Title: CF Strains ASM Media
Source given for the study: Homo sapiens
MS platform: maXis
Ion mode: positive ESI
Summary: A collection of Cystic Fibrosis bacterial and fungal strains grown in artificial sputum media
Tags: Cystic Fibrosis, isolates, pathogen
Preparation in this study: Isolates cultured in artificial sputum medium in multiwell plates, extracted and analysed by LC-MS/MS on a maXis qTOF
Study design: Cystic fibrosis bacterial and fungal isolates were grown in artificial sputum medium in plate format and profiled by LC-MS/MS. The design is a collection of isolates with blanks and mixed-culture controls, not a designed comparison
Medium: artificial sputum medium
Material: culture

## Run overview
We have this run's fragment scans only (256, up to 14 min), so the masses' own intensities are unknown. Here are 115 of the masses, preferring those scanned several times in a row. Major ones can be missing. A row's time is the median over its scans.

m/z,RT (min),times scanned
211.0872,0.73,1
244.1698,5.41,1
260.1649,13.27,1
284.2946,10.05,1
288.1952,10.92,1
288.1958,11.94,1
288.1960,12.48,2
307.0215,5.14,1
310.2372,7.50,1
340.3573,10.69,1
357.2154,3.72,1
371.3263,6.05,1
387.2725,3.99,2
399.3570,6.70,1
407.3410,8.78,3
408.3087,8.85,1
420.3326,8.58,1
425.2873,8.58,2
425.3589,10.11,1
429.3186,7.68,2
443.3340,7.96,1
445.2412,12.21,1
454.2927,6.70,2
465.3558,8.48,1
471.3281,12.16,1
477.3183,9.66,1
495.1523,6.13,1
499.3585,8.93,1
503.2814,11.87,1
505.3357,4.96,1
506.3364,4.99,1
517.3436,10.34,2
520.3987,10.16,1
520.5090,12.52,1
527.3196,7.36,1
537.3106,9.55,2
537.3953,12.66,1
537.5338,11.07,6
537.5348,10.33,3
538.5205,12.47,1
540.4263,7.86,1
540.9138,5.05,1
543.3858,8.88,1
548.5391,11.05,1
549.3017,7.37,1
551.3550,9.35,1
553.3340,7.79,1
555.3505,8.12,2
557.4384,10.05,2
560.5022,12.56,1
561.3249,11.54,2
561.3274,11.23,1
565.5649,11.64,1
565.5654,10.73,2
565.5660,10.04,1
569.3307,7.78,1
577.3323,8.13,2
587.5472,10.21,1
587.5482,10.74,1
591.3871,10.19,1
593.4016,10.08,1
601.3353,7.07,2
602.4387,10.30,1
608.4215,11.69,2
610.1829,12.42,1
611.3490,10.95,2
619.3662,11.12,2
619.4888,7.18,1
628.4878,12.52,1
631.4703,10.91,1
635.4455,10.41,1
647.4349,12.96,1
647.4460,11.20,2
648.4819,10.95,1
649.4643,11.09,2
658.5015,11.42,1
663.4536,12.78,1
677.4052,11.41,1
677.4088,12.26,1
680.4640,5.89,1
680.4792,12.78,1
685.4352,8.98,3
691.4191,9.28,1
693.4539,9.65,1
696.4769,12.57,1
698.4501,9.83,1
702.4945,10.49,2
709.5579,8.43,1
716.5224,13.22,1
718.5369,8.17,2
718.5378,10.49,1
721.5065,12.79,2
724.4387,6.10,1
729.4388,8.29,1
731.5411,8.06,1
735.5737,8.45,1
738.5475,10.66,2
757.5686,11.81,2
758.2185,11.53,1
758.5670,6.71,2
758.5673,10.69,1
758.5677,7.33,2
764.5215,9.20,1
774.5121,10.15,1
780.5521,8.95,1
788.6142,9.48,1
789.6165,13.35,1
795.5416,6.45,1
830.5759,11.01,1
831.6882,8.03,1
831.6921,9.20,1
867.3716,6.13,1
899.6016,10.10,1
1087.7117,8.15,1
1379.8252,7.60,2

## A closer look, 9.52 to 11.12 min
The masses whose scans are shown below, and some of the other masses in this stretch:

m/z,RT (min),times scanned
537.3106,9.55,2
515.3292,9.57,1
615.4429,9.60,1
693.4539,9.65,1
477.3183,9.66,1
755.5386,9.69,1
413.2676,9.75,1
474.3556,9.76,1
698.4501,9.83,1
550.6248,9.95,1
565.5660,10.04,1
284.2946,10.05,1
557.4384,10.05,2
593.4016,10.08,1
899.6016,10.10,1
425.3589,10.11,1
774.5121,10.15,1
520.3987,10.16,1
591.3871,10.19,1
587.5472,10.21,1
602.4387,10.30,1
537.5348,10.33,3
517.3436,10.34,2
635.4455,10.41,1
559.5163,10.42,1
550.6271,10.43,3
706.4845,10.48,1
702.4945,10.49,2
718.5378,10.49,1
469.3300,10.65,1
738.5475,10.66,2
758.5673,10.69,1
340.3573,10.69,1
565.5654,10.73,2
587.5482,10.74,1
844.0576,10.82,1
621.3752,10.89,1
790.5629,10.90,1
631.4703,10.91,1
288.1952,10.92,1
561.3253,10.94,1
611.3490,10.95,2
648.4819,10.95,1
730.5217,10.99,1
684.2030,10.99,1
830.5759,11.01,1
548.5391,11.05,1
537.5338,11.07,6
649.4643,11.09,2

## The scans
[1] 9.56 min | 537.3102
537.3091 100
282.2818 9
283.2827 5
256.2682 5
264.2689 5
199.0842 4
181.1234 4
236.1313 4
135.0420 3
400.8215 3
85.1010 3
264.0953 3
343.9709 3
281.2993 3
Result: Tentative composition C33H42N2NaO3+. This ion alone may not settle the call.

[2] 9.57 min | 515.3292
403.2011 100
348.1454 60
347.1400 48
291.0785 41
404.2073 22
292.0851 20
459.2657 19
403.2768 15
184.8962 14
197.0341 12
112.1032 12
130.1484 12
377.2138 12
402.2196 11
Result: Tentative composition C31H48O4P+.
Annotated peaks:
  m/z 291.0785 C15H16O4P+
  m/z 347.1400 C19H24O4P+
  m/z 403.2011 C23H32O4P+
  m/z 459.2657 C27H40O4P+ (loss of C4H8)

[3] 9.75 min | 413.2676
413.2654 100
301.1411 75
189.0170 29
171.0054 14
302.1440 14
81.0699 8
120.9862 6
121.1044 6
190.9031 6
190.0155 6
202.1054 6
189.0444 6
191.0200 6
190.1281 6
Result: [M+Na]+ of C24H38O4; a weak lead is Diisooctyl phthalate, CC(C)CCCCCOC(=O)c1ccccc1C(=O)OCCCCCC(C)C or something close to it. Likely class: Benzene and substituted derivatives.
Annotated peaks:
  m/z 81.0699 C6H9+
  m/z 301.1411 C16H22NaO4+
  m/z 413.2654 precursor

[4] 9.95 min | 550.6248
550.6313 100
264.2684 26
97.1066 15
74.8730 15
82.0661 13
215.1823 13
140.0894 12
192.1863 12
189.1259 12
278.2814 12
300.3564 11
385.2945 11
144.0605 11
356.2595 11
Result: Tentative composition C38H80N+. A better scan would help confirm this. Some main peaks are unassigned, so the spectrum may be mixed.

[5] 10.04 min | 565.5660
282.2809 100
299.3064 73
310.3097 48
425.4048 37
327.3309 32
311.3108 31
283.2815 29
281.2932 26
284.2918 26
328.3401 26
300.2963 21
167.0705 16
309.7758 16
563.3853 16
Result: Ion formula C36H73N2O2+; adduct and structure open. A better scan would help confirm this. Some main peaks are unassigned, so the spectrum may be mixed.

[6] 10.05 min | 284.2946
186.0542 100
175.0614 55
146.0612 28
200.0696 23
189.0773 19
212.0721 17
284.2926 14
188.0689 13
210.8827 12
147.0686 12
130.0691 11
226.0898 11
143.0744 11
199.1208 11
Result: Tentative composition C18H38NO+. Some main peaks are unassigned, so the spectrum may be mixed.

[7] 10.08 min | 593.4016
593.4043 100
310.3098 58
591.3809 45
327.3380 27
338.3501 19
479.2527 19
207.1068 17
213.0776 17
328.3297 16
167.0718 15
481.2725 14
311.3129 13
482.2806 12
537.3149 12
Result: Ion formula C32H58NaO8+; adduct and structure open. A better scan would help confirm this.

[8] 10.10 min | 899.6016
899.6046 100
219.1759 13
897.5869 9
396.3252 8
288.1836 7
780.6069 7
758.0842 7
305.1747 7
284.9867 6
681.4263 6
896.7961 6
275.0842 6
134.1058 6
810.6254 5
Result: Tentative composition C56H83O9+. This ion alone may not settle the call.

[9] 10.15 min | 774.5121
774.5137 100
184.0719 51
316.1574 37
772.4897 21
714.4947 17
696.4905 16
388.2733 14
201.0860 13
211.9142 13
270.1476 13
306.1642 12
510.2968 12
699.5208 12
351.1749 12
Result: Tentative composition C44H73NO8P+. A better scan would help confirm this.
Annotated peaks:
  m/z 184.0719 C5H15NO4P+
  m/z 510.2968 C27H45NO6P+
  m/z 774.5137 precursor

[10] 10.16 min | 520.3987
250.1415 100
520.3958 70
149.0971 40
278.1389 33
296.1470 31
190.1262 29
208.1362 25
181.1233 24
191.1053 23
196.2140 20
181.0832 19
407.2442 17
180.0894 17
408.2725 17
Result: Tentative composition C31H54NO5+.

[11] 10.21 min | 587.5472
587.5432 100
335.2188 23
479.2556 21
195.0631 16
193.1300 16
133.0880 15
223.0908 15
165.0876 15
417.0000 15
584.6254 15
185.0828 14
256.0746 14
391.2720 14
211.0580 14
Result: Ion formula C36H72N2NaO2+; adduct and structure open. This ion alone may not settle the call.

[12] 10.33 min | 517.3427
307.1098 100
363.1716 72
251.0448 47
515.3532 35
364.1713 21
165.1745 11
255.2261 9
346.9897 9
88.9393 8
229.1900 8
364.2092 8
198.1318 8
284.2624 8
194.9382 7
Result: Likely formula C31H49O4P ([M+H]+, ion C31H50O4P+). Likely class: Organic phosphoric acids and derivatives. A better scan would help confirm this.
Possible structures for C31H49O4P [M+H]+ (probability):
  CC(C)OP(=O)(Oc1ccc(C(C)(C)C)cc1C(C)(C)C)Oc1ccc(C(C)(C)C)cc1C(C)(C)C (in silico): 0.11
  CCCOP(=O)(Oc1ccc(C(C)(C)C)cc1C(C)(C)C)Oc1ccc(C(C)(C)C)cc1C(C)(C)C (in silico): 0.05
  something else: 0.84
Annotated peaks:
  m/z 251.0448 C12H12O4P+
  m/z 307.1098 C16H20O4P+
  m/z 363.1716 C20H28O4P+

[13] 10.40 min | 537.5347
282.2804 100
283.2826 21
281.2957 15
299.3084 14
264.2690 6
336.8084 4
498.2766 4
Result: [M+H]+ of C34H68N2O2; a weak lead is N-[2-(hexadecanoylamino)ethyl]hexadecanamide, CCCCCCCCCCCCCCCC(=O)NCCNC(=O)CCCCCCCCCCCCCCC or something close to it. A better scan would help confirm this.
Annotated peaks:
  m/z 264.2690 C18H34N+
  m/z 281.2957 C18H37N2+
  m/z 282.2804 C18H36NO+

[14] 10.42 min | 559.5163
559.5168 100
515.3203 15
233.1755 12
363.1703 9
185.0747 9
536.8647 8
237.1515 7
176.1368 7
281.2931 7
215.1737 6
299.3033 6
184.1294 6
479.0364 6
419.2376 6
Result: Tentative composition C34H68N2NaO2+. This ion alone may not settle the call.

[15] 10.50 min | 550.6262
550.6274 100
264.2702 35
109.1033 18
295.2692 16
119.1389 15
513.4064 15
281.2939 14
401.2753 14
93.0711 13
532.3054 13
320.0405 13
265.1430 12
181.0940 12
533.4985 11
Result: Tentative composition C38H80N+. A better scan would help confirm this. Some main peaks are unassigned, so the spectrum may be mixed.

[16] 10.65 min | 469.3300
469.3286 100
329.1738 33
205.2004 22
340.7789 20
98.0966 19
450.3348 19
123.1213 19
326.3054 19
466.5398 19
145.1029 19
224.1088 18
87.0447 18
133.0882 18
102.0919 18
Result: Tentative composition C28H46NaO4+. This spectrum alone may not be enough to confirm it. Some main peaks are unassigned, so the spectrum may be mixed.

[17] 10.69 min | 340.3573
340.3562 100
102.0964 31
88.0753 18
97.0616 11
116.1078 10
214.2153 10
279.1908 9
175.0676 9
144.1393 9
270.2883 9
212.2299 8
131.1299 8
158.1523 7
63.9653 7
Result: Tentative composition C22H46NO+.

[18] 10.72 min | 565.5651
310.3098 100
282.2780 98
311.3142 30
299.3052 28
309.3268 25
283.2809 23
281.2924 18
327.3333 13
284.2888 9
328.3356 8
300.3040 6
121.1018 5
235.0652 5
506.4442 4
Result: Likely N-[2-(hexadecanoylamino)ethyl]octadecanamide, CCCCCCCCCCCCCCCCCC(=O)NCCNC(=O)CCCCCCCCCCCCCCC or a close isomer (C36H72N2O2, [M+H]+). Likely class: Fatty Acyls.
Annotated peaks:
  m/z 121.1018 C9H13+
  m/z 282.2780 C18H36NO+
  m/z 299.3052 C18H39N2O+
  m/z 309.3268 C20H41N2+
  m/z 310.3098 C20H40NO+

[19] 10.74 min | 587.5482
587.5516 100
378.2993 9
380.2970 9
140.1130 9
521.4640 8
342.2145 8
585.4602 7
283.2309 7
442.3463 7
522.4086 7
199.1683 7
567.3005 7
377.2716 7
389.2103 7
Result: Comes out with scan 18, and the two masses fit one molecule, C36H72N2O2, as [M+H]+ there and [M+Na]+ here. So this ion is probably C36H72N2NaO2+.

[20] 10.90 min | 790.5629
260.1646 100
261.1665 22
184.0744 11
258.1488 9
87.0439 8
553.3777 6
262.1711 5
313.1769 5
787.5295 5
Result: Tentative composition C42H81NO10P+. A better scan would help confirm this.
Annotated peaks:
  m/z 87.0439 C4H7O2+
  m/z 260.1646 C16H22NO2+
  m/z 313.1769 C13H30O6P+

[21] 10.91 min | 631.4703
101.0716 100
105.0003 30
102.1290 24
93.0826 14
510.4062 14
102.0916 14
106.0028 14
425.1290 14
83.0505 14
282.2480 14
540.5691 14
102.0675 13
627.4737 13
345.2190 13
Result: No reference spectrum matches. No confident formula. Fragments with one fitting formula: 102.1290 C6H16N+, 101.0716 C4H9N2O+, 83.0505 C5H7O+.

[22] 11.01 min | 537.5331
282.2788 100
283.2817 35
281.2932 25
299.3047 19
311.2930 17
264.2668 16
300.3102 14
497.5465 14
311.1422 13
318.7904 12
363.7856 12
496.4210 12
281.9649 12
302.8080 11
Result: Tentative composition C34H69N2O2+. A better scan would help confirm this.

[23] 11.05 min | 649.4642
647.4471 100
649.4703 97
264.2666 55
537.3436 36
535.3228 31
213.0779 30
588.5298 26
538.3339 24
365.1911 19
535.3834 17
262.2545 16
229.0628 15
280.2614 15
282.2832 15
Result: Tentative composition C36H66NaO8+. This ion alone may not settle the call.

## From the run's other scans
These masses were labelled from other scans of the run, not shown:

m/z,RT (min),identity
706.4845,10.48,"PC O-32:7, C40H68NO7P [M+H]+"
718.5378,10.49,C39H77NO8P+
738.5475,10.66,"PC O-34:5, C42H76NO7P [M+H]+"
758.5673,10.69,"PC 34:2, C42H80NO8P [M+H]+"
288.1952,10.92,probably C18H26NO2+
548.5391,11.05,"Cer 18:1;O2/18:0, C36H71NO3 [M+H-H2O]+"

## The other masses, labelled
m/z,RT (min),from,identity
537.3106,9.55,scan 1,tentatively C33H42N2NaO3+
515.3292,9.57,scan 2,tentatively C31H48O4P+
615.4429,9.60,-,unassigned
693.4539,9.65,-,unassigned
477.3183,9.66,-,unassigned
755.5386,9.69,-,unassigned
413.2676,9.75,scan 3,"tentatively Diisooctyl phthalate or an isomer, C24H38O4 [M+Na]+, usually a lab contaminant"
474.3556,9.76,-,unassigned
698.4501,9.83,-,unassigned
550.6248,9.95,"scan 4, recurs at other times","tentatively C38H80N+ (the spectrum may be mixed) (perhaps background, or a peak's tail)"
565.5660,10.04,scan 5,probably C36H73N2O2+ (the spectrum may be mixed)
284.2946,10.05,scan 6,tentatively C18H38NO+ (the spectrum may be mixed)
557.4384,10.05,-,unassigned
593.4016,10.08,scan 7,probably C32H58NaO8+
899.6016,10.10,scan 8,tentatively C56H83O9+
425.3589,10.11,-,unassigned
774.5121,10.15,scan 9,tentatively C44H73NO8P+
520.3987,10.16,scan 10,tentatively C31H54NO5+
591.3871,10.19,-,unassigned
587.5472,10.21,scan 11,probably C36H72N2NaO2+
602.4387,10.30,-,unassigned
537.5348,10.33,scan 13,"tentatively N-[2-(hexadecanoylamino)ethyl]hexadecanamide or an isomer, C34H68N2O2 [M+H]+, usually a lab contaminant"
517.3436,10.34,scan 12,probably C31H49O4P [M+H]+
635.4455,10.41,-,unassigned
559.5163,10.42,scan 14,tentatively C34H68N2NaO2+
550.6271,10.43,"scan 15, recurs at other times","tentatively C38H80N+ (the spectrum may be mixed) (perhaps background, or a peak's tail)"
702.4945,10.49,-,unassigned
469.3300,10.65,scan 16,tentatively C28H46NaO4+ (the spectrum may be mixed)
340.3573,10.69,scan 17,tentatively C22H46NO+
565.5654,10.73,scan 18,"likely N-[2-(hexadecanoylamino)ethyl]octadecanamide or an isomer, C36H72N2O2 [M+H]+, usually a lab contaminant"
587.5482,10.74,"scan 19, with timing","probably [M+Na]+ of the molecule that gives 565.5654 (likely N-[2-(hexadecanoylamino)ethyl]octadecanamide or an isomer), usually a lab contaminant"
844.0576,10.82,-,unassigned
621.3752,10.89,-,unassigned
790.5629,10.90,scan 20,tentatively C42H81NO10P+
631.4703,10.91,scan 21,unassigned
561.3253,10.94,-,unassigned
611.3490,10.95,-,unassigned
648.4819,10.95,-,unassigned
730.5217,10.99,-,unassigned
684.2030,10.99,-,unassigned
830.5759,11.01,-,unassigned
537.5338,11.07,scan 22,tentatively C34H69N2O2+
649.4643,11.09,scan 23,tentatively C36H66NaO8+

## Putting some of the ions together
- At 10.73 min, 2 masses probably come from one molecule, likely N-[2-(hexadecanoylamino)ethyl]octadecanamide or an isomer (C36H72N2O2), usually a lab contaminant: 565.5654 [M+H]+ and 587.5482 [M+Na]+.